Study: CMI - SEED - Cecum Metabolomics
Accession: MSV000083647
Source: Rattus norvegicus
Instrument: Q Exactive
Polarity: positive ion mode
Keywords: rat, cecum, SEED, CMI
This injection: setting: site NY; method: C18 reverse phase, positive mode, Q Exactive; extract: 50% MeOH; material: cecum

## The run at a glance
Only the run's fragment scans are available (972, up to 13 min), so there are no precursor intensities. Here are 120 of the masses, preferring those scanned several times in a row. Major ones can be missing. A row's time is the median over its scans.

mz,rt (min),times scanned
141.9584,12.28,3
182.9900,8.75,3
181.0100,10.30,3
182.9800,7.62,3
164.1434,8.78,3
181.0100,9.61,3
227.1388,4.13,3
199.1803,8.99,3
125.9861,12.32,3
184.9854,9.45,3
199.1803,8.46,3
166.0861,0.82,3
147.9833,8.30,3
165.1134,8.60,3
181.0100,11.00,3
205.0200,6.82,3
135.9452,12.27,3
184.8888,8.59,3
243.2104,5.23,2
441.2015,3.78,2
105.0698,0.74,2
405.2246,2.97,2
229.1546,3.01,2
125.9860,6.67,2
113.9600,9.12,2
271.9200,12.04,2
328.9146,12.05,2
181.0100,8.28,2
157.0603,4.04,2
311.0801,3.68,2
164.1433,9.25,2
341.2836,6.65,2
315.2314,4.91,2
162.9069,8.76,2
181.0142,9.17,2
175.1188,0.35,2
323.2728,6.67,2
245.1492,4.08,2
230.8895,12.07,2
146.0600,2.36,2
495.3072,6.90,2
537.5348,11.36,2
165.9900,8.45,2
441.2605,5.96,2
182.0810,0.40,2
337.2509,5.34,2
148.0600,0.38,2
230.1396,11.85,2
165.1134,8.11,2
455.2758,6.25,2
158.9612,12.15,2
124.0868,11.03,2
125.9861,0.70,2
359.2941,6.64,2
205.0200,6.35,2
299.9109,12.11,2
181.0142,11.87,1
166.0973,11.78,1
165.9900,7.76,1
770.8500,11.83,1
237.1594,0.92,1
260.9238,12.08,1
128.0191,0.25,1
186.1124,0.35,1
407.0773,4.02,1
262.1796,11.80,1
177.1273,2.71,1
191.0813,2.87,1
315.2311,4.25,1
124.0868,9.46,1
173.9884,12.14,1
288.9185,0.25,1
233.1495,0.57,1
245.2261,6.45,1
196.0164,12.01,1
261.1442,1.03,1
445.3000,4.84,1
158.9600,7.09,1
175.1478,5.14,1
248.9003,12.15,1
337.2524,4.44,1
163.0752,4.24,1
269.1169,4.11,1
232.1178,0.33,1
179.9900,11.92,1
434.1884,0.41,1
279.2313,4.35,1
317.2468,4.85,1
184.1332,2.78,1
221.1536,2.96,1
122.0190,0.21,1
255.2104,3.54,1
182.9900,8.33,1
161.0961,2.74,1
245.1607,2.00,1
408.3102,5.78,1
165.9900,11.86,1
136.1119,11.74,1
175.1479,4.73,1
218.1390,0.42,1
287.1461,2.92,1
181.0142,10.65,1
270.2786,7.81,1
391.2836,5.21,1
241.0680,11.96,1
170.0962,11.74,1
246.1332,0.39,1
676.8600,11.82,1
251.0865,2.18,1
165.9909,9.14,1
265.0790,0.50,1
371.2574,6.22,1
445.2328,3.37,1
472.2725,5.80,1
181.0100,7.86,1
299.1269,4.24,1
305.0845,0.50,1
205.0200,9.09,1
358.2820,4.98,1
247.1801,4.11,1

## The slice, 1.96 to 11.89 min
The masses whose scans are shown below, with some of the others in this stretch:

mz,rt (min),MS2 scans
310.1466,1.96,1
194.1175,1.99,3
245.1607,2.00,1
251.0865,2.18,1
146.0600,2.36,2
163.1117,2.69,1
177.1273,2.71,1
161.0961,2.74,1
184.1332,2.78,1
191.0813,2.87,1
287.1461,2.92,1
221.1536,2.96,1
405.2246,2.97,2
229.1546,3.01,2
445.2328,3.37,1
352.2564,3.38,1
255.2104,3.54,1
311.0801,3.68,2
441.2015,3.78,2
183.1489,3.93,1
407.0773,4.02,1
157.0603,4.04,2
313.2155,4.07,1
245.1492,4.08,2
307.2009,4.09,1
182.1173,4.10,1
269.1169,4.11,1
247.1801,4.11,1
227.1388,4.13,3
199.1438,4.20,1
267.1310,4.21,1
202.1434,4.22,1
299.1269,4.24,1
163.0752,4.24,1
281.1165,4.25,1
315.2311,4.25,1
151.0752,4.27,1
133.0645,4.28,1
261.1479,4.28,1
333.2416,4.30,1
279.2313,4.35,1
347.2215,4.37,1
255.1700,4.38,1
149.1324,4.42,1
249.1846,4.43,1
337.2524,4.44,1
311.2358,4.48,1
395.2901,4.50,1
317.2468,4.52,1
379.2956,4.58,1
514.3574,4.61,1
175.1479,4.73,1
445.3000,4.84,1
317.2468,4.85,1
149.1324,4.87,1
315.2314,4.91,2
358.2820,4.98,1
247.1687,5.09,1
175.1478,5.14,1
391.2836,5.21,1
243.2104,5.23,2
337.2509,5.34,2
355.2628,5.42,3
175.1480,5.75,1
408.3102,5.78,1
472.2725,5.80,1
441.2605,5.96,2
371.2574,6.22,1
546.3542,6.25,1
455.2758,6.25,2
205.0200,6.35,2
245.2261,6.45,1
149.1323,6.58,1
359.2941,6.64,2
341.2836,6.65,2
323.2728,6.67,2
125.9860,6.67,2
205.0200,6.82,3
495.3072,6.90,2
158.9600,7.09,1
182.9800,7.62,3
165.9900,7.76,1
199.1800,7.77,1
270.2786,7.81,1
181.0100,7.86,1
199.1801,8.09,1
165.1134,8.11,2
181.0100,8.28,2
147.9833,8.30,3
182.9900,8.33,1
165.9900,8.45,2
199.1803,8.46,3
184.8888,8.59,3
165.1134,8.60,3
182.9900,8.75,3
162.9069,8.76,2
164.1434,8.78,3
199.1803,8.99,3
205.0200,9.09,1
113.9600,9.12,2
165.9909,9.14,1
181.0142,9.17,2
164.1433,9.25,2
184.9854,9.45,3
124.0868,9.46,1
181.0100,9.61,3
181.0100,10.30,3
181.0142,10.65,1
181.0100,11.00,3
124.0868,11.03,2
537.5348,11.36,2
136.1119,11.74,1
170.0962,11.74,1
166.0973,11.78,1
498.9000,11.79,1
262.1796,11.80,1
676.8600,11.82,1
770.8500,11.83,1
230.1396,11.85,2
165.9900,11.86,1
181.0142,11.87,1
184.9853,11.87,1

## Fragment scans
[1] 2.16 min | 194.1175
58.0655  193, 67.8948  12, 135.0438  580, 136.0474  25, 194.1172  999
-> Likely formula C11H15NO2 ([M+H]+, ion C11H16NO2+). Estimated probability 0.91.
Peak formulas, by exact mass:
m/z 58.0655 C3H8N+ loss of C8H8O2
m/z 135.0438 C8H7O2+ loss of C3H9N
m/z 194.1172 precursor
Chance of each structure for C11H15NO2 [M+H]+:
1,3-Benzodioxolylbutanamine, CCC(N)Cc1ccc2c(c1)OCO2, p=0.22
3-[[ethyl(methyl)amino]methyl]benzoic acid, CCN(C)Cc1cccc(C(=O)O)c1, p=0.05
not listed, p=0.73

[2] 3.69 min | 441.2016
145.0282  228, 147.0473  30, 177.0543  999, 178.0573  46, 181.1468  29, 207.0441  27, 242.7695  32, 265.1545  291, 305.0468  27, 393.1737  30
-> Diferuloyl putrescine, COc1cc(C=CC(=O)NCCCCNC(=O)C=Cc2ccc(O)c(OC)c2)ccc1O; C24H28N2O6, [M+H]+. No standard was run. Estimated probability 0.93. Class: Cinnamic acids and derivatives.
Peak formulas, by exact mass:
m/z 145.0282 C9H5O2+
m/z 177.0543 C10H9O3+ feruloyl acylium
m/z 265.1545 C14H21N2O3+ (piece *NCCCCNC(=O)C=Cc1ccc(O)c(OC)c1)
Chance of each structure for C24H28N2O6 [M+H]+:
Diferuloyl putrescine, COc1cc(C=CC(=O)NCCCCNC(=O)C=Cc2ccc(O)c(OC)c2)ccc1O, p=0.93
not listed, p=0.07

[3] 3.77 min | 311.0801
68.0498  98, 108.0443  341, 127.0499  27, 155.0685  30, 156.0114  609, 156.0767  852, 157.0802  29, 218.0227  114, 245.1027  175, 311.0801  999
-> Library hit: Sulfadimethoxine; C12H14N4O4S; [M+H]+; COc1cc(NS(=O)(=O)c2ccc(N)cc2)nc(OC)n1. (Benzenoids / Benzene and substituted derivatives).
Peak formulas, by exact mass:
m/z 108.0443 C6H6NO+
m/z 156.0114 C6H6NO2S+ (piece *S(=O)(=O)c1ccc(N)cc1)
m/z 156.0767 C6H10N3O2+ (piece *Nc1cc(OC)nc(OC)n1)
m/z 218.0227 C6H8N3O4S+ (piece *S(=O)(=O)Nc1cc(OC)nc(OC)n1)
m/z 245.1027 C12H13N4O2+ loss of H2O2S
m/z 311.0801 precursor

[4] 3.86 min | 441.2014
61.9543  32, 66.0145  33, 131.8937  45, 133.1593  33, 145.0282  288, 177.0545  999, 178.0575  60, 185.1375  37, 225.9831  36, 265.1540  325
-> Diferuloyl putrescine, COc1cc(C=CC(=O)NCCCCNC(=O)C=Cc2ccc(O)c(OC)c2)ccc1O; C24H28N2O6, [M+H]+. No standard was run. Estimated probability 0.93. Class: Cinnamic acids and derivatives.
Peak formulas, by exact mass:
m/z 145.0282 C9H5O2+
m/z 177.0545 C10H9O3+ feruloyl acylium
m/z 265.1540 C14H21N2O3+ (piece *NCCCCNC(=O)C=Cc1ccc(O)c(OC)c1)
Chance of each structure for C24H28N2O6 [M+H]+:
Diferuloyl putrescine, COc1cc(C=CC(=O)NCCCCNC(=O)C=Cc2ccc(O)c(OC)c2)ccc1O, p=0.93
not listed, p=0.07

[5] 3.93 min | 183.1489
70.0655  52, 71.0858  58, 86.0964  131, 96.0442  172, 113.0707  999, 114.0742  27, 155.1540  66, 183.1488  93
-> Composition C10H19N2O+; not identified further. Estimated probability 1.00.
Peak formulas, by exact mass:
m/z 70.0655 C4H8N+ loss of C6H11NO
m/z 71.0858 C5H11+ loss of C5H8N2O
m/z 86.0964 C5H12N+ loss of C5H7NO
m/z 96.0442 C5H6NO+ loss of C5H13N
m/z 113.0707 C5H9N2O+ loss of C5H10
m/z 155.1540 C9H19N2+ loss of CO
m/z 183.1488 precursor

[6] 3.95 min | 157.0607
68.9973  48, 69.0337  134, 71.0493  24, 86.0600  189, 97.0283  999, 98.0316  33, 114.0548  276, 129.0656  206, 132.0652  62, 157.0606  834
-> Composition C6H9N2O3+; not identified further. Estimated probability 1.00. Class: Diazines. Possibly formed in the source.
Peak formulas, by exact mass:
m/z 68.9973 C3HO2+ loss of C3H8N2O
m/z 69.0337 C4H5O+ loss of C2H4N2O2
m/z 86.0600 C4H8NO+ loss of C2HNO2
m/z 97.0283 C5H5O2+ loss of CH4N2O
m/z 114.0548 C5H8NO2+ loss of HNCO
m/z 129.0656 C5H9N2O2+ loss of CO
m/z 157.0606 precursor

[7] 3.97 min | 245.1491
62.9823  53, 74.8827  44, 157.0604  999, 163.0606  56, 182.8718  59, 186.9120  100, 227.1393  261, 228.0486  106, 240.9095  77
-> Composition C11H21N2O4+; not identified further. Another ion of the same compound would help confirm this. Estimated probability 0.96.
Peak formulas, by exact mass:
m/z 157.0604 C6H9N2O3+ loss of C5H12O
m/z 227.1393 C11H19N2O3+ loss of H2O

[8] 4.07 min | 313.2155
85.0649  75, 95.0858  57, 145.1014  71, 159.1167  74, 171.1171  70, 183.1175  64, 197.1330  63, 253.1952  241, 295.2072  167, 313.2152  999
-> Composition C21H29O2+; not identified further. Estimated probability 1.00. Class: Steroids and steroid derivatives.
Peak formulas, by exact mass:
m/z 85.0649 C5H9O+
m/z 95.0858 C7H11+
m/z 145.1014 C11H13+ loss of C10H16O2
m/z 159.1167 C12H15+ loss of C9H14O2
m/z 171.1171 C13H15+ loss of C8H14O2
m/z 183.1175 C14H15+ loss of C7H14O2
m/z 197.1330 C15H17+ loss of C6H12O2
m/z 253.1952 C19H25+ loss of C2H4O2
m/z 313.2152 precursor

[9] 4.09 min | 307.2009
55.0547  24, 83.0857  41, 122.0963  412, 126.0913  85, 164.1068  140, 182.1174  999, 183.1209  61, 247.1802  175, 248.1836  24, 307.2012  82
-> Ion formula probably C17H27N2O3+. Estimated probability 0.51.
Peak formulas, by exact mass:
m/z 83.0857 C6H11+
m/z 122.0963 C8H12N+ loss of C9H15NO3
m/z 126.0913 C7H12NO+ loss of C10H15NO2
m/z 164.1068 C10H14NO+ loss of C7H13NO2
m/z 182.1174 C10H16NO2+ loss of C7H11NO
m/z 247.1802 C15H23N2O+ loss of C2H4O2
m/z 307.2012 precursor

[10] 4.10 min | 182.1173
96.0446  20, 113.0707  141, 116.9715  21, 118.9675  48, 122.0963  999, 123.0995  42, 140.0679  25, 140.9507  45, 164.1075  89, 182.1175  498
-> Likely formula C10H15NO2 ([M+H]+, ion C10H16NO2+). Estimated probability 0.98.
Peak formulas, by exact mass:
m/z 122.0963 C8H12N+ loss of C2H4O2
m/z 164.1075 C10H14NO+ loss of H2O
m/z 182.1175 precursor

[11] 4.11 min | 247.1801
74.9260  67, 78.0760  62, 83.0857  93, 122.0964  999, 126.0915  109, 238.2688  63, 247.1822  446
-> Composition C15H23N2O+; not identified further. Estimated probability 0.98.
Peak formulas, by exact mass:
m/z 83.0857 C6H11+ loss of C9H12N2O
m/z 122.0964 C8H12N+ loss of C7H11NO
m/z 126.0915 C7H12NO+ loss of C8H11N
m/z 247.1822 precursor

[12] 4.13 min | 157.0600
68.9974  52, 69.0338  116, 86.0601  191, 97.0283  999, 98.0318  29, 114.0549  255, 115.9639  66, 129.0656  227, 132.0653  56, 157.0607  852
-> Composition C6H9N2O3+; not identified further. Estimated probability 1.00. Class: Diazines. Possibly formed in the source.
Peak formulas, by exact mass:
m/z 68.9974 C3HO2+ loss of C3H8N2O
m/z 69.0338 C4H5O+ loss of C2H4N2O2
m/z 86.0601 C4H8NO+ loss of C2HNO2
m/z 97.0283 C5H5O2+ loss of CH4N2O
m/z 114.0549 C5H8NO2+ loss of HNCO
m/z 129.0656 C5H9N2O2+ loss of CO
m/z 157.0607 precursor

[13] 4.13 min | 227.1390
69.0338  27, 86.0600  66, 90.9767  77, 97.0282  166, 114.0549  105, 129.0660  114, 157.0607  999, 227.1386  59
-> Likely formula C11H18N2O3 ([M+H]+, ion C11H19N2O3+). Estimated probability 1.00. Class: Azolidines.
Peak formulas, by exact mass:
m/z 86.0600 C4H8NO+ loss of C7H11NO2
m/z 97.0282 C5H5O2+ loss of C6H14N2O
m/z 114.0549 C5H8NO2+ loss of C6H11NO
m/z 129.0660 C5H9N2O2+ loss of C6H10O
m/z 157.0607 C6H9N2O3+ loss of C5H10
m/z 227.1386 precursor

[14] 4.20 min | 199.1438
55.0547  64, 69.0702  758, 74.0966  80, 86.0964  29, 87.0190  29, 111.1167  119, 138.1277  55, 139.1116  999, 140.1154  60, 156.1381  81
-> Composition C10H19N2O2+; not identified further. Estimated probability 1.00.
Peak formulas, by exact mass:
m/z 55.0547 C4H7+ loss of C6H12N2O2
m/z 69.0702 C5H9+ loss of C5H10N2O2
m/z 74.0966 C4H12N+ loss of C6H7NO2
m/z 111.1167 C8H15+ loss of C2H4N2O2
m/z 138.1277 C9H16N+ loss of CH3NO2
m/z 139.1116 C9H15O+ loss of CH4N2O
m/z 156.1381 C9H18NO+ loss of HNCO

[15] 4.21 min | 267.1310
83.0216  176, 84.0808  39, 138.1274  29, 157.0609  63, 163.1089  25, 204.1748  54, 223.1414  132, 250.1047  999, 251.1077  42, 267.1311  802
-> Likely formula C11H20N2O4 ([M+Na]+, ion C11H20N2NaO4+). Estimated probability 0.98.
Peak formulas, by exact mass:
m/z 157.0609 C6H9N2O3+ loss of C5H11NaO
m/z 223.1414 C10H20N2NaO2+ loss of CO2
m/z 250.1047 C11H17NNaO4+ loss of NH3
m/z 267.1311 precursor
Chance of each structure for C11H20N2O4 [M+Na]+:
2-(carbamoylcarbamoyl)-2-ethyl-3-methylhexanoic acid, CCCC(C)C(CC)(C(=O)O)C(=O)NC(N)=O, p=0.25
not listed, p=0.75

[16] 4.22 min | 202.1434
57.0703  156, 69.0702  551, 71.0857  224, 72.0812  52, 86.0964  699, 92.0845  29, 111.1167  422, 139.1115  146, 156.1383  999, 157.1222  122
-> Likely formula C10H19NO3 ([M+H]+, ion C10H20NO3+). Estimated probability 0.99.
Peak formulas, by exact mass:
m/z 57.0703 C4H9+ loss of C6H11NO3
m/z 69.0702 C5H9+ loss of C5H11NO3
m/z 71.0857 C5H11+ loss of C5H9NO3
m/z 72.0812 C4H10N+ loss of C6H10O3
m/z 86.0964 C5H12N+ loss of C5H8O3
m/z 111.1167 C8H15+ loss of C2H5NO3
m/z 139.1115 C9H15O+ loss of CH5NO2
m/z 156.1383 C9H18NO+ loss of CH2O2
m/z 157.1222 C9H17O2+ loss of CH3NO

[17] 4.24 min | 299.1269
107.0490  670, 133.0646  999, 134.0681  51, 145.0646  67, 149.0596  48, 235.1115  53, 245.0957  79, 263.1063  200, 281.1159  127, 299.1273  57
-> Enterolactone, C18H18O4, [M+H]+, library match (level 2). SMILES O=C1OCC(Cc2cccc(O)c2)C1Cc1cccc(O)c1 Isomers are not excluded. Compound class: Furanoid lignans.
Peak formulas, by exact mass:
m/z 107.0490 C7H7O+ (piece *Cc1cccc(O)c1)
m/z 133.0646 C9H9O+ loss of C9H10O3
m/z 145.0646 C10H9O+ loss of C8H10O3
m/z 149.0596 C9H9O2+ loss of C9H10O2
m/z 235.1115 C17H15O+ loss of CH2O2 + H2O
m/z 245.0957 C18H13O+ loss of 3 H2O
m/z 263.1063 C18H15O2+ loss of 2 H2O
m/z 281.1159 C18H17O3+ loss of H2O
m/z 299.1273 precursor

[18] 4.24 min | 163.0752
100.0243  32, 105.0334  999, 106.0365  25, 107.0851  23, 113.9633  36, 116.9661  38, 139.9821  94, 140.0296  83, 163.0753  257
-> Composition C10H11O2+; not identified further. Estimated probability 0.94.
Peak formulas, by exact mass:
m/z 105.0334 C7H5O+ loss of C3H6O
m/z 163.0753 precursor
Chance of each structure:
3-hydroxypropyl benzoate, O=C(OCCCO)c1ccccc1 as [M+H-H2O]+, p=0.04
Benzoylacetone, CC(=O)CC(=O)c1ccccc1 as [M+H]+, p=0.04
Allyl benzoate, C=CCOC(=O)c1ccccc1 as [M+H]+, p=0.04
not listed, p=0.88

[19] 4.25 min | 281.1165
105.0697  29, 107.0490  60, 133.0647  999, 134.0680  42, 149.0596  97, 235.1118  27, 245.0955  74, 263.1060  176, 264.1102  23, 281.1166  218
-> Elutes with scan 17, and the two masses fit one molecule, C18H18O4, as [M+H]+ there and [M+H-H2O]+ here. The ion is then C18H17O3+.
Peak formulas, by exact mass:
m/z 107.0490 C7H7O+ loss of C11H10O2
m/z 133.0647 C9H9O+ loss of C9H8O2
m/z 149.0596 C9H9O2+ loss of C9H8O
m/z 245.0955 C18H13O+ loss of 2 H2O
m/z 263.1060 C18H15O2+ loss of H2O
m/z 281.1166 precursor

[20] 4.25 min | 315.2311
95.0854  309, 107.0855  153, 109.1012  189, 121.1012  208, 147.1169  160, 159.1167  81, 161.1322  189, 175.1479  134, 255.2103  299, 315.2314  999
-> Composition C21H31O2+; not identified further. Estimated probability 1.00.
Peak formulas, by exact mass:
m/z 95.0854 C7H11+
m/z 107.0855 C8H11+
m/z 109.1012 C8H13+
m/z 121.1012 C9H13+ loss of C12H18O2
m/z 147.1169 C11H15+ loss of C10H16O2
m/z 159.1167 C12H15+ loss of C9H16O2
m/z 161.1322 C12H17+ loss of C9H14O2
m/z 175.1479 C13H19+ loss of C8H12O2
m/z 255.2103 C19H27+ loss of C2H4O2
m/z 315.2314 precursor

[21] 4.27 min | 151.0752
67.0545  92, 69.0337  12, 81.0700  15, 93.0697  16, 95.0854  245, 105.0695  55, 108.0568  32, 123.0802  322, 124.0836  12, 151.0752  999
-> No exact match. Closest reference: 4-Methylcatechol, Cc1ccc(O)c(O)c1 ([M+H]+ 125.0597), shifted by +26.0157 (+C2H2). Likely C9H10O2, observed as [M+H]+. Most simply C2H2 more (two carbons and a double bond), position undetermined. Treat the relationship as a lead only.
Peak formulas, by exact mass:
m/z 67.0545 C5H7+ loss of C4H4O2
m/z 69.0337 C4H5O+ loss of C5H6O
m/z 81.0700 C6H9+ loss of C3H2O2
m/z 93.0697 C7H9+ loss of C2H2O2
m/z 95.0854 C7H11+ loss of C2O2
m/z 105.0695 C8H9+ loss of CH2O2
m/z 123.0802 C8H11O+ loss of CO
m/z 151.0752 precursor

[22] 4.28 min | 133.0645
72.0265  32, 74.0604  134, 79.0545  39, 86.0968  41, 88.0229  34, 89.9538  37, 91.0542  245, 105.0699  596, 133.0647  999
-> Composition C9H9O+; not identified further. Estimated probability 1.00.
Peak formulas, by exact mass:
m/z 79.0545 C6H7+ loss of C3H2O
m/z 91.0542 C7H7+ loss of C2H2O
m/z 105.0699 C8H9+ loss of CO
m/z 133.0647 precursor

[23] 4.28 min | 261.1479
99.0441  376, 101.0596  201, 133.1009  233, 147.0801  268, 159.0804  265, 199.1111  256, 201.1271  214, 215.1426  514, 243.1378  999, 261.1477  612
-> Likely formula C16H20O3 ([M+H]+, ion C16H21O3+). Estimated probability 0.81.
Peak formulas, by exact mass:
m/z 99.0441 C5H7O2+ loss of C11H14O
m/z 101.0596 C5H9O2+ loss of C11H12O
m/z 133.1009 C10H13+ loss of C6H8O3
m/z 147.0801 C10H11O+ loss of C6H10O2
m/z 159.0804 C11H11O+ loss of C5H10O2
m/z 199.1111 C14H15O+ loss of C2H6O2
m/z 201.1271 C14H17O+ loss of C2H4O2
m/z 215.1426 C15H19O+ loss of CH2O2
m/z 243.1378 C16H19O2+ loss of H2O
m/z 261.1477 precursor
Chance of each structure:
CC(O)C=CC1C=CC(=O)C1=CCCCCCC(=O)O as [M+H-H2O]+, p=0.07
CC=CCC1C=CC(=O)C1=CCC1CCCC(=O)O1 as [M+H]+, p=0.05
not listed, p=0.88

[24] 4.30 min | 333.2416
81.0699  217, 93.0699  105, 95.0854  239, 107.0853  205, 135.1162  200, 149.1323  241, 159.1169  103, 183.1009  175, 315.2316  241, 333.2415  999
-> Likely formula C21H32O3 ([M+H]+, ion C21H33O3+). Estimated probability 0.84.
Peak formulas, by exact mass:
m/z 81.0699 C6H9+
m/z 93.0699 C7H9+
m/z 95.0854 C7H11+
m/z 107.0853 C8H11+
m/z 135.1162 C10H15+ loss of C11H18O3
m/z 149.1323 C11H17+ loss of C10H16O3
m/z 159.1169 C12H15+ loss of C9H18O3
m/z 183.1009 C10H15O3+ loss of C11H18
m/z 315.2316 C21H31O2+ loss of H2O
m/z 333.2415 precursor

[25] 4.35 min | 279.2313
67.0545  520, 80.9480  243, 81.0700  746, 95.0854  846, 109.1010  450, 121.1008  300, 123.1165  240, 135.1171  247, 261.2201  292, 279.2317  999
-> Composition C18H31O2+; not identified further. Estimated probability 1.00. Class: Fatty Acyls.
Peak formulas, by exact mass:
m/z 67.0545 C5H7+
m/z 81.0700 C6H9+ loss of C12H22O2
m/z 95.0854 C7H11+ loss of C11H20O2
m/z 109.1010 C8H13+ loss of C10H18O2
m/z 121.1008 C9H13+ loss of C9H18O2
m/z 123.1165 C9H15+ loss of C9H16O2
m/z 135.1171 C10H15+ loss of C8H16O2
m/z 261.2201 C18H29O+ loss of H2O
m/z 279.2317 precursor

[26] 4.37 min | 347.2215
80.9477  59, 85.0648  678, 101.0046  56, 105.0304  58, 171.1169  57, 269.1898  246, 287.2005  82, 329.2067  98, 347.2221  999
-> Likely formula C21H30O4 ([M+H]+, ion C21H31O4+). Estimated probability 0.96. Class: Steroids and steroid derivatives.
Peak formulas, by exact mass:
m/z 85.0648 C5H9O+
m/z 171.1169 C13H15+ loss of C8H16O4
m/z 269.1898 C19H25O+ loss of C2H6O3
m/z 287.2005 C19H27O2+ loss of C2H4O2
m/z 347.2221 precursor
Chance of each structure for C21H30O4 [M+H]+:
CC(=O)C1CCC2C3=CC(=O)C4CC(O)C(O)CC4(C)C3CCC12C, p=0.06
CC(=O)C1CCC2C3C(=O)C=C4CC(O)CCC4(C)C3C(O)CC12C, p=0.06
6beta,11alpha-Dihydroxyprogesterone, CC(=O)C1CCC2C3CC(O)C4=CC(=O)CCC4(C)C3C(O)CC12C, p=0.06
CC(=O)C1CCC2C3CC(O)C4=CC(=O)CCC4(C)C3(O)CCC12C, p=0.06
CC(=O)C1CCC2C3CC(O)C4=CC(=O)CC(O)C4(C)C3CCC12C, p=0.03
not listed, p=0.73

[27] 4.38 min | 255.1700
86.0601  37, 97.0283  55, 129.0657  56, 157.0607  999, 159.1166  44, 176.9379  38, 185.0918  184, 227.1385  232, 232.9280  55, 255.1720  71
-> Likely formula C13H22N2O3 ([M+H]+, ion C13H23N2O3+). Estimated probability 0.96. Class: Diazines.
Peak formulas, by exact mass:
m/z 97.0283 C5H5O2+ loss of C8H18N2O
m/z 129.0657 C5H9N2O2+ loss of C8H14O
m/z 157.0607 C6H9N2O3+ loss of C7H14
m/z 159.1166 C12H15+
m/z 185.0918 C8H13N2O3+ loss of C5H10
m/z 227.1385 C11H19N2O3+ loss of C2H4
m/z 255.1720 precursor
Chance of each structure for C13H22N2O3 [M+H]+:
1,5-diethyl-5-pentan-2-yl-1,3-diazinane-2,4,6-trione, CCCC(C)C1(CC)C(=O)NC(=O)N(CC)C1=O, p=0.13
5,5-diethyl-1-pentan-3-yl-1,3-diazinane-2,4,6-trione, CCC(CC)N1C(=O)NC(=O)C(CC)(CC)C1=O, p=0.04
not listed, p=0.83

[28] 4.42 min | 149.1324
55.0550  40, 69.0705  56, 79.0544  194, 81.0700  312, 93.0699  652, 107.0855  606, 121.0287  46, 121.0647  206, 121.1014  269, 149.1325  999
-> Composition C11H17+; not identified further. Estimated probability 1.00.
Peak formulas, by exact mass:
m/z 55.0550 C4H7+ loss of C7H10
m/z 69.0705 C5H9+ loss of C6H8
m/z 79.0544 C6H7+ loss of C5H10
m/z 81.0700 C6H9+ loss of C5H8
m/z 93.0699 C7H9+ loss of C4H8
m/z 107.0855 C8H11+ loss of C3H6
m/z 121.1014 C9H13+ loss of C2H4
m/z 149.1325 precursor

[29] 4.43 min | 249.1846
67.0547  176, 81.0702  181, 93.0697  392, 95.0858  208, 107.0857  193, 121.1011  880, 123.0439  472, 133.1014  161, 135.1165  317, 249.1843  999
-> Composition C16H25O2+; not identified further. Estimated probability 1.00.
Peak formulas, by exact mass:
m/z 67.0547 C5H7+ loss of C11H18O2
m/z 81.0702 C6H9+ loss of C10H16O2
m/z 93.0697 C7H9+ loss of C9H16O2
m/z 95.0858 C7H11+ loss of C9H14O2
m/z 107.0857 C8H11+ loss of C8H14O2
m/z 121.1011 C9H13+ loss of C7H12O2
m/z 123.0439 C7H7O2+ loss of C9H18
m/z 133.1014 C10H13+ loss of C6H12O2
m/z 135.1165 C10H15+ loss of C6H10O2
m/z 249.1843 precursor

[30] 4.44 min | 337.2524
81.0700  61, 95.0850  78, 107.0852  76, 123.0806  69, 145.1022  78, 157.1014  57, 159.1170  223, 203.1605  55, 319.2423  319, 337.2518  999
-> Ion formula probably C24H33O+. Estimated probability 0.72.
Peak formulas, by exact mass:
m/z 81.0700 C6H9+
m/z 95.0850 C7H11+
m/z 107.0852 C8H11+
m/z 123.0806 C8H11O+
m/z 157.1014 C12H13+ loss of C12H20O
m/z 159.1170 C12H15+ loss of C12H18O
m/z 319.2423 C24H31+ loss of H2O
m/z 337.2518 precursor

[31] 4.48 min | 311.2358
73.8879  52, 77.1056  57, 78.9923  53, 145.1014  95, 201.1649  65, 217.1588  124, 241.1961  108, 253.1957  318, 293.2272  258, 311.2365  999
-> Composition C22H31O+; not identified further. Estimated probability 0.99.
Peak formulas, by exact mass:
m/z 145.1014 C11H13+ loss of C11H18O
m/z 217.1588 C15H21O+ loss of C7H10
m/z 253.1957 C19H25+ loss of C3H6O
m/z 293.2272 C22H29+ loss of H2O
m/z 311.2365 precursor
Chance of each structure for C22H32O2 [M+H-H2O]+:
CC(C=O)C1CCC2C3=CC=C4CC(O)CCC4(C)C3CCC21C, p=0.30
CC#CC1(O)CCC2C3CCC4CC(=O)CCC4(C)C3CCC21C, p=0.03
not listed, p=0.67

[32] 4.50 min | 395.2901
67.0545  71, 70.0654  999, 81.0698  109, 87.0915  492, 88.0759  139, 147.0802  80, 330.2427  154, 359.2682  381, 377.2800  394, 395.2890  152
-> Likely formula C22H38N2O4 ([M+H]+, ion C22H39N2O4+). Estimated probability 0.82.
Peak formulas, by exact mass:
m/z 67.0545 C5H7+
m/z 70.0654 C4H8N+
m/z 81.0698 C6H9+
m/z 87.0915 C4H11N2+
m/z 88.0759 C4H10NO+
m/z 147.0802 C10H11O+
m/z 330.2427 C21H32NO2+
m/z 359.2682 C22H35N2O2+ loss of 2 H2O
m/z 377.2800 C22H37N2O3+ loss of H2O
m/z 395.2890 precursor

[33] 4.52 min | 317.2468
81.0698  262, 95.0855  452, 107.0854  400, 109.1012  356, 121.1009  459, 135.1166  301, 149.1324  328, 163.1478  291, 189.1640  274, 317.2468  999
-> Composition C21H33O2+; not identified further. Estimated probability 1.00.
Peak formulas, by exact mass:
m/z 81.0698 C6H9+
m/z 95.0855 C7H11+
m/z 107.0854 C8H11+
m/z 109.1012 C8H13+
m/z 121.1009 C9H13+ loss of C12H20O2
m/z 135.1166 C10H15+ loss of C11H18O2
m/z 149.1324 C11H17+ loss of C10H16O2
m/z 163.1478 C12H19+ loss of C9H14O2
m/z 189.1640 C14H21+ loss of C7H12O2
m/z 317.2468 precursor

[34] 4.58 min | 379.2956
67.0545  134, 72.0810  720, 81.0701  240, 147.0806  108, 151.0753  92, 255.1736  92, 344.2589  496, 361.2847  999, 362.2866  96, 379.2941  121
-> Likely formula C22H38N2O3 ([M+H]+, ion C22H39N2O3+). Estimated probability 0.89.
Peak formulas, by exact mass:
m/z 67.0545 C5H7+
m/z 72.0810 C4H10N+
m/z 81.0701 C6H9+
m/z 147.0806 C10H11O+
m/z 151.0753 C9H11O2+
m/z 344.2589 C22H34NO2+ loss of H2O + NH3
m/z 361.2847 C22H37N2O2+ loss of H2O
m/z 379.2941 precursor

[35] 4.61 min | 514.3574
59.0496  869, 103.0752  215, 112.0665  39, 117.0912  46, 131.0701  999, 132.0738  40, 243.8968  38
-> Likely formula C24H48O10 ([M+NH4]+, ion C24H52NO10+). Estimated probability 0.98.
Peak formulas, by exact mass:
m/z 59.0496 C3H7O+
m/z 103.0752 C5H11O2+
m/z 117.0912 C6H13O2+
m/z 131.0701 C6H11O3+
Chance of each structure for C24H48O10 [M+NH4]+:
CC(O)COC(C)COC(C)COC(C)COC(C)COC(C)COC(C)COC(C)C(=O)O (in silico), p=0.16
CC(O)COC(C)COC(C)COC(C)C(=O)OC(C)COC(C)COC(C)COC(C)CO, p=0.08
CC(O)COC(C)COC(C)COC(C)COC(C)COC(C)COC(C)COCCC(=O)O, p=0.04
not listed, p=0.72

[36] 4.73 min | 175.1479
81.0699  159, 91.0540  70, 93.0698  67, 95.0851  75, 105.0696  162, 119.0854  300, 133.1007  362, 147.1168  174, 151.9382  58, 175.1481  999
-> Composition C13H19+; not identified further. Estimated probability 1.00.
Peak formulas, by exact mass:
m/z 81.0699 C6H9+ loss of C7H10
m/z 91.0540 C7H7+ loss of C6H12
m/z 93.0698 C7H9+ loss of C6H10
m/z 95.0851 C7H11+ loss of C6H8
m/z 105.0696 C8H9+ loss of C5H10
m/z 119.0854 C9H11+ loss of C4H8
m/z 133.1007 C10H13+ loss of C3H6
m/z 147.1168 C11H15+ loss of C2H4
m/z 175.1481 precursor
Chance of each structure for C13H20O [M+H-H2O]+:
2,5,5-trimethyl-1,3,6,7-tetrahydronaphthalen-2-ol, CC1(O)CC=C2C(=CCCC2(C)C)C1, p=0.12
CC1=CC2=CC(O)CC(C)(C)C2CC1 (in silico), p=0.03
not listed, p=0.85

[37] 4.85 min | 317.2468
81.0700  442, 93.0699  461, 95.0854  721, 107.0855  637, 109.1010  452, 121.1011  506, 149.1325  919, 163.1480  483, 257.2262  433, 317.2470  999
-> Composition C21H33O2+; not identified further. Estimated probability 1.00.
Peak formulas, by exact mass:
m/z 81.0700 C6H9+
m/z 93.0699 C7H9+
m/z 95.0854 C7H11+
m/z 107.0855 C8H11+
m/z 109.1010 C8H13+
m/z 121.1011 C9H13+ loss of C12H20O2
m/z 149.1325 C11H17+ loss of C10H16O2
m/z 163.1480 C12H19+ loss of C9H14O2
m/z 257.2262 C19H29+ loss of C2H4O2
m/z 317.2470 precursor

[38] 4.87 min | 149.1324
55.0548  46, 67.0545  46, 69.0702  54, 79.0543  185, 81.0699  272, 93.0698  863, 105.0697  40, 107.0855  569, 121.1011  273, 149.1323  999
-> Composition C11H17+; not identified further. Estimated probability 1.00.
Peak formulas, by exact mass:
m/z 55.0548 C4H7+ loss of C7H10
m/z 67.0545 C5H7+ loss of C6H10
m/z 69.0702 C5H9+ loss of C6H8
m/z 79.0543 C6H7+ loss of C5H10
m/z 81.0699 C6H9+ loss of C5H8
m/z 93.0698 C7H9+ loss of C4H8
m/z 105.0697 C8H9+ loss of C3H8
m/z 107.0855 C8H11+ loss of C3H6
m/z 121.1011 C9H13+ loss of C2H4
m/z 149.1323 precursor

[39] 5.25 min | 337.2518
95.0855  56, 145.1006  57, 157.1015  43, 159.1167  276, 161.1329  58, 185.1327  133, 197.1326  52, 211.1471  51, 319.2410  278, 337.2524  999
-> Composition C24H33O+; not identified further. Estimated probability 0.94. Class: Steroids and steroid derivatives. Possibly formed in the source.
Peak formulas, by exact mass:
m/z 95.0855 C7H11+
m/z 145.1006 C11H13+ loss of C13H20O
m/z 157.1015 C12H13+ loss of C12H20O
m/z 159.1167 C12H15+ loss of C12H18O
m/z 161.1329 C12H17+ loss of C12H16O
m/z 185.1327 C14H17+ loss of C10H16O
m/z 197.1326 C15H17+ loss of C9H16O
m/z 211.1471 C16H19+ loss of C8H14O
m/z 319.2410 C24H31+ loss of H2O
m/z 337.2524 precursor

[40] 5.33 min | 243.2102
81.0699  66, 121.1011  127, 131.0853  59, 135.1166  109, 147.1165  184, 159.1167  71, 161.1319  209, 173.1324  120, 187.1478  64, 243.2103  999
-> Composition C18H27+; not identified further. Estimated probability 1.00.
Peak formulas, by exact mass:
m/z 81.0699 C6H9+ loss of C12H18
m/z 121.1011 C9H13+ loss of C9H14
m/z 131.0853 C10H11+ loss of C8H16
m/z 135.1166 C10H15+ loss of C8H12
m/z 147.1165 C11H15+ loss of C7H12
m/z 159.1167 C12H15+ loss of C6H12
m/z 161.1319 C12H17+ loss of C6H10
m/z 173.1324 C13H17+ loss of C5H10
m/z 187.1478 C14H19+ loss of C4H8
m/z 243.2103 precursor

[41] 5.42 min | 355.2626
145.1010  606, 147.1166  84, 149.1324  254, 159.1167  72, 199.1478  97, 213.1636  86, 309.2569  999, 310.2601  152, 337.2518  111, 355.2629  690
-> Composition C24H35O2+; not identified further. Estimated probability 1.00. Class: Steroids and steroid derivatives.
Peak formulas, by exact mass:
m/z 145.1010 C11H13+
m/z 147.1166 C11H15+
m/z 149.1324 C11H17+
m/z 159.1167 C12H15+ loss of C12H20O2
m/z 199.1478 C15H19+ loss of C9H16O2
m/z 213.1636 C16H21+ loss of C8H14O2
m/z 309.2569 C23H33+ loss of CH2O2
m/z 337.2518 C24H33O+ loss of H2O
m/z 355.2629 precursor

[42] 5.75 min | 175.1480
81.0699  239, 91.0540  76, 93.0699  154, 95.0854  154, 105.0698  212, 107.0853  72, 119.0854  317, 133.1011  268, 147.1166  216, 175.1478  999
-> Composition C13H19+; not identified further. Estimated probability 1.00.
Peak formulas, by exact mass:
m/z 81.0699 C6H9+ loss of C7H10
m/z 91.0540 C7H7+ loss of C6H12
m/z 93.0699 C7H9+ loss of C6H10
m/z 95.0854 C7H11+ loss of C6H8
m/z 105.0698 C8H9+ loss of C5H10
m/z 107.0853 C8H11+ loss of C5H8
m/z 119.0854 C9H11+ loss of C4H8
m/z 133.1011 C10H13+ loss of C3H6
m/z 147.1166 C11H15+ loss of C2H4
m/z 175.1478 precursor

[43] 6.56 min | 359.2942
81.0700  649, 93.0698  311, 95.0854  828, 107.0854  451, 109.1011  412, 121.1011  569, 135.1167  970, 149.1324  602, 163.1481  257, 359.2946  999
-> C24H40O3, seen as [M+H-H2O]+. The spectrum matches Lithocholic acid, CC(CCC(=O)O)C1CCC2C3CCC4CC(O)CCC4(C)C3CCC12C (MSI level 2). Regioisomers cannot be ruled out by MS2. Belongs to Steroids and steroid derivatives.
Peak formulas, by exact mass:
m/z 81.0700 C6H9+
m/z 93.0698 C7H9+
m/z 95.0854 C7H11+
m/z 107.0854 C8H11+
m/z 109.1011 C8H13+
m/z 121.1011 C9H13+
m/z 135.1167 C10H15+
m/z 149.1324 C11H17+
m/z 163.1481 C12H19+ loss of C12H20O2
m/z 359.2946 precursor

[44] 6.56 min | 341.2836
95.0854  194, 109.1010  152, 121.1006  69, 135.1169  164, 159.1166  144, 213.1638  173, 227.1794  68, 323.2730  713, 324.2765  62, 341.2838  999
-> Composition C24H37O+; not identified further. Estimated probability 1.00. Class: Steroids and steroid derivatives.
Peak formulas, by exact mass:
m/z 95.0854 C7H11+
m/z 109.1010 C8H13+
m/z 121.1006 C9H13+
m/z 135.1169 C10H15+
m/z 159.1166 C12H15+ loss of C12H22O
m/z 213.1638 C16H21+ loss of C8H16O
m/z 227.1794 C17H23+ loss of C7H14O
m/z 323.2730 C24H35+ loss of H2O
m/z 341.2838 precursor

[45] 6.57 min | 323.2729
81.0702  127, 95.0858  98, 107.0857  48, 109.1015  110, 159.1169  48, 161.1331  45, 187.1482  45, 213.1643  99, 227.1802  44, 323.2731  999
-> Composition C24H35+; not identified further. Estimated probability 0.94.
Peak formulas, by exact mass:
m/z 81.0702 C6H9+
m/z 95.0858 C7H11+
m/z 107.0857 C8H11+
m/z 109.1015 C8H13+
m/z 159.1169 C12H15+ loss of C12H20
m/z 161.1331 C12H17+ loss of C12H18
m/z 187.1482 C14H19+ loss of C10H16
m/z 213.1643 C16H21+ loss of C8H14
m/z 227.1802 C17H23+ loss of C7H12
m/z 323.2731 precursor

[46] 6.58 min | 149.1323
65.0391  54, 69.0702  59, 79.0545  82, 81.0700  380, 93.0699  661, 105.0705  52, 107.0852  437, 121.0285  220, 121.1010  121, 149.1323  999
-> Composition C11H17+; not identified further. Estimated probability 1.00.
Peak formulas, by exact mass:
m/z 65.0391 C5H5+ loss of C6H12
m/z 69.0702 C5H9+ loss of C6H8
m/z 79.0545 C6H7+ loss of C5H10
m/z 81.0700 C6H9+ loss of C5H8
m/z 93.0699 C7H9+ loss of C4H8
m/z 105.0705 C8H9+ loss of C3H8
m/z 107.0852 C8H11+ loss of C3H6
m/z 121.1010 C9H13+ loss of C2H4
m/z 149.1323 precursor

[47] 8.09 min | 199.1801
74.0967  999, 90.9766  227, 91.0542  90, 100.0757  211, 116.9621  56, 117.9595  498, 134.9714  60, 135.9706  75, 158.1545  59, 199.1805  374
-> Likely formula C11H22N2O ([M+H]+, ion C11H23N2O+). Estimated probability 0.93. Class: Organic carbonic acids and derivatives.
Peak formulas, by exact mass:
m/z 74.0967 C4H12N+ loss of C7H11NO
m/z 91.0542 C7H7+
m/z 100.0757 C5H10NO+ loss of C6H13N
m/z 158.1545 C9H20NO+ loss of C2H3N
m/z 199.1805 precursor
Chance of each structure for C11H22N2O [M+H]+:
3-cyclohexyl-1,1-diethylurea, CCN(CC)C(=O)NC1CCCCC1, p=0.38
not listed, p=0.62

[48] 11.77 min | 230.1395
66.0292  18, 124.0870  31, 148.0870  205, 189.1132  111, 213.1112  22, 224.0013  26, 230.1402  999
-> Composition C12H16N5+; not identified further. Estimated probability 1.00. Class: Diazines.
Peak formulas, by exact mass:
m/z 124.0870 C6H10N3+ loss of C6H6N2
m/z 148.0870 C8H10N3+ loss of C4H6N2
m/z 189.1132 C10H13N4+ loss of C2H3N
m/z 230.1402 precursor

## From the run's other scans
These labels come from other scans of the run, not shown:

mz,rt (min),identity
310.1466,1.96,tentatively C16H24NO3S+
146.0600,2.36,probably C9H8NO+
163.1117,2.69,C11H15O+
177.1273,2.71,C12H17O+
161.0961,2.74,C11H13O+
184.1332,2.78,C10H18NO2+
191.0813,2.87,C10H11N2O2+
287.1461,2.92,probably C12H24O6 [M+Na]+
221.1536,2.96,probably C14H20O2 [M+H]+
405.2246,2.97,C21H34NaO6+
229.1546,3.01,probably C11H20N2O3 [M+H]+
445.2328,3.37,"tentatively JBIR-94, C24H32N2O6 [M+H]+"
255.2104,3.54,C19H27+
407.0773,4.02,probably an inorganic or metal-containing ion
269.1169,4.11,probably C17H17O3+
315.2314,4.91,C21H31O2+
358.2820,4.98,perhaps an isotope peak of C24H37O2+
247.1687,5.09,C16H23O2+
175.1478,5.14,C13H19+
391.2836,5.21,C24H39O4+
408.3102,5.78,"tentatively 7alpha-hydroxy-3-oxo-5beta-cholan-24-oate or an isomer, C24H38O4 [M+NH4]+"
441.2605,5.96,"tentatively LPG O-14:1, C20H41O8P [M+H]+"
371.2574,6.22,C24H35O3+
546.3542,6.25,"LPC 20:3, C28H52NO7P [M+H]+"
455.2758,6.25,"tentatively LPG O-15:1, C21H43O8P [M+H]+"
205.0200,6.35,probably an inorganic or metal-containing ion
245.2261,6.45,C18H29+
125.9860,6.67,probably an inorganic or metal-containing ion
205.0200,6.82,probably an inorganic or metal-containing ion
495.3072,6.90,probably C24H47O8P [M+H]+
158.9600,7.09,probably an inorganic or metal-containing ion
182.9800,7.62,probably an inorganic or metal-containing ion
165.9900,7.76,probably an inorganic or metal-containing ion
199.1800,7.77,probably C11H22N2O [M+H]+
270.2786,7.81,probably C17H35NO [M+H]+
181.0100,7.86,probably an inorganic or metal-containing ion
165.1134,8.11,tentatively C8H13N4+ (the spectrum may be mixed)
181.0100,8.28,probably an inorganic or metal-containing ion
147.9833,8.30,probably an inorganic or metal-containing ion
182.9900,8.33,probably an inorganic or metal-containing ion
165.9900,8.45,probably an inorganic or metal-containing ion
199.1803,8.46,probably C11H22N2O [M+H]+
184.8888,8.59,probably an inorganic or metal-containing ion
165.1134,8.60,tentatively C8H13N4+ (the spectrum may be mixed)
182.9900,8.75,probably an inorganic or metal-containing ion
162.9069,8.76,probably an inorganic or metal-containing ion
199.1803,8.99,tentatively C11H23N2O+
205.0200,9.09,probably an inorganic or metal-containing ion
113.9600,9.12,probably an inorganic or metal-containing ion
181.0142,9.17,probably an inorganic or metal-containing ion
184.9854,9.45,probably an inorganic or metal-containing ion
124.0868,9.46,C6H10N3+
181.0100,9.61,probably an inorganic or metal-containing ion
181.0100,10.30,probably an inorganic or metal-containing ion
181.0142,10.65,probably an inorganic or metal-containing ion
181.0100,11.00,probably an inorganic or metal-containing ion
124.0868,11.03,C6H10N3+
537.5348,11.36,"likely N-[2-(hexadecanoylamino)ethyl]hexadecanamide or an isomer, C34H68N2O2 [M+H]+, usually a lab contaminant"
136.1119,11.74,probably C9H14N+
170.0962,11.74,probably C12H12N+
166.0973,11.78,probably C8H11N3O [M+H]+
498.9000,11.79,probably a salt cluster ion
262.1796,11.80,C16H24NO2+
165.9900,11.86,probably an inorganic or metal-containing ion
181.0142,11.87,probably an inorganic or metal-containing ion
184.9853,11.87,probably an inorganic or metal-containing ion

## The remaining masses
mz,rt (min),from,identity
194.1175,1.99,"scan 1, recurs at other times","probably C11H15NO2 [M+H]+ (perhaps background, or a peak's tail)"
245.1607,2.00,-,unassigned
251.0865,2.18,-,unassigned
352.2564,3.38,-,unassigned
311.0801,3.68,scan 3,"putatively Sulfadimethoxine, C12H14N4O4S [M+H]+, often an added standard"
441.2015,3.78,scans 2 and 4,"Diferuloyl putrescine, C24H28N2O6 [M+H]+"
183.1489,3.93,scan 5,C10H19N2O+
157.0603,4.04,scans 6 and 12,C6H9N2O3+
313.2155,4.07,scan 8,C21H29O2+
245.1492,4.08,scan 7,probably C11H21N2O4+
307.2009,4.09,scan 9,tentatively C17H27N2O3+
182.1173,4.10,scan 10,probably C10H15NO2 [M+H]+
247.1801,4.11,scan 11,C15H23N2O+
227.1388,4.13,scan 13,probably C11H18N2O3 [M+H]+
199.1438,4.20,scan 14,C10H19N2O2+
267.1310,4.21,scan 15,probably C11H20N2O4 [M+Na]+
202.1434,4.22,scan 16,probably C10H19NO3 [M+H]+
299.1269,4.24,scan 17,"putatively Enterolactone, C18H18O4 [M+H]+"
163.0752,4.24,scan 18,C10H11O2+
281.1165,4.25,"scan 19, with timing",probably [M+H-H2O]+ of the molecule that gives 299.1269 (putatively Enterolactone)
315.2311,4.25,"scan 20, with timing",probably [M+H-H2O]+ of the molecule that gives 333.2416 (C21H32O3)
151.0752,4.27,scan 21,probably C9H10O2 [M+H]+
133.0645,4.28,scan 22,C9H9O+
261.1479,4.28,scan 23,probably C16H20O3 [M+H]+
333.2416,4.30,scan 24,probably C21H32O3 [M+H]+
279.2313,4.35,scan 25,C18H31O2+
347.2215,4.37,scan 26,probably C21H30O4 [M+H]+
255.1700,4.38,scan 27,probably C13H22N2O3 [M+H]+
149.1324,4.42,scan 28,C11H17+
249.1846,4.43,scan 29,C16H25O2+
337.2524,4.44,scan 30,tentatively C24H33O+
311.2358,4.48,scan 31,C22H31O+
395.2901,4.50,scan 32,probably C22H38N2O4 [M+H]+
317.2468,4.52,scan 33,C21H33O2+
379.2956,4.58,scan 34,probably C22H38N2O3 [M+H]+
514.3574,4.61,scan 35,probably C24H48O10 [M+NH4]+
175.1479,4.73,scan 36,C13H19+
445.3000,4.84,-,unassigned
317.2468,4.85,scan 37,C21H33O2+
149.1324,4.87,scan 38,C11H17+
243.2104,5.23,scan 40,C18H27+
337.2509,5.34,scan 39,C24H33O+
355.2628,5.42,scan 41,C24H35O2+
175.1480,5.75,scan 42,C13H19+
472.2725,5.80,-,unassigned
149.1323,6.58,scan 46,C11H17+
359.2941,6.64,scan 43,"putatively Lithocholic acid, C24H40O3 [M+H-H2O]+"
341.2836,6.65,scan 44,C24H37O+
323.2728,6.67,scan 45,C24H35+
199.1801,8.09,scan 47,probably C11H22N2O [M+H]+
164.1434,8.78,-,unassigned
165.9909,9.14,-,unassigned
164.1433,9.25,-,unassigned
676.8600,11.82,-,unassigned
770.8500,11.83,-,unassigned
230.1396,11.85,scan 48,C12H16N5+

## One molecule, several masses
- At 4.24 min, 2 masses probably come from one molecule, putatively Enterolactone (C18H18O4): 299.1269 [M+H]+ and 281.1165 [M+H-H2O]+.
- At 4.30 min, 2 masses probably come from one molecule, C21H32O3: 333.2416 [M+H]+ and 315.2311 [M+H-H2O]+.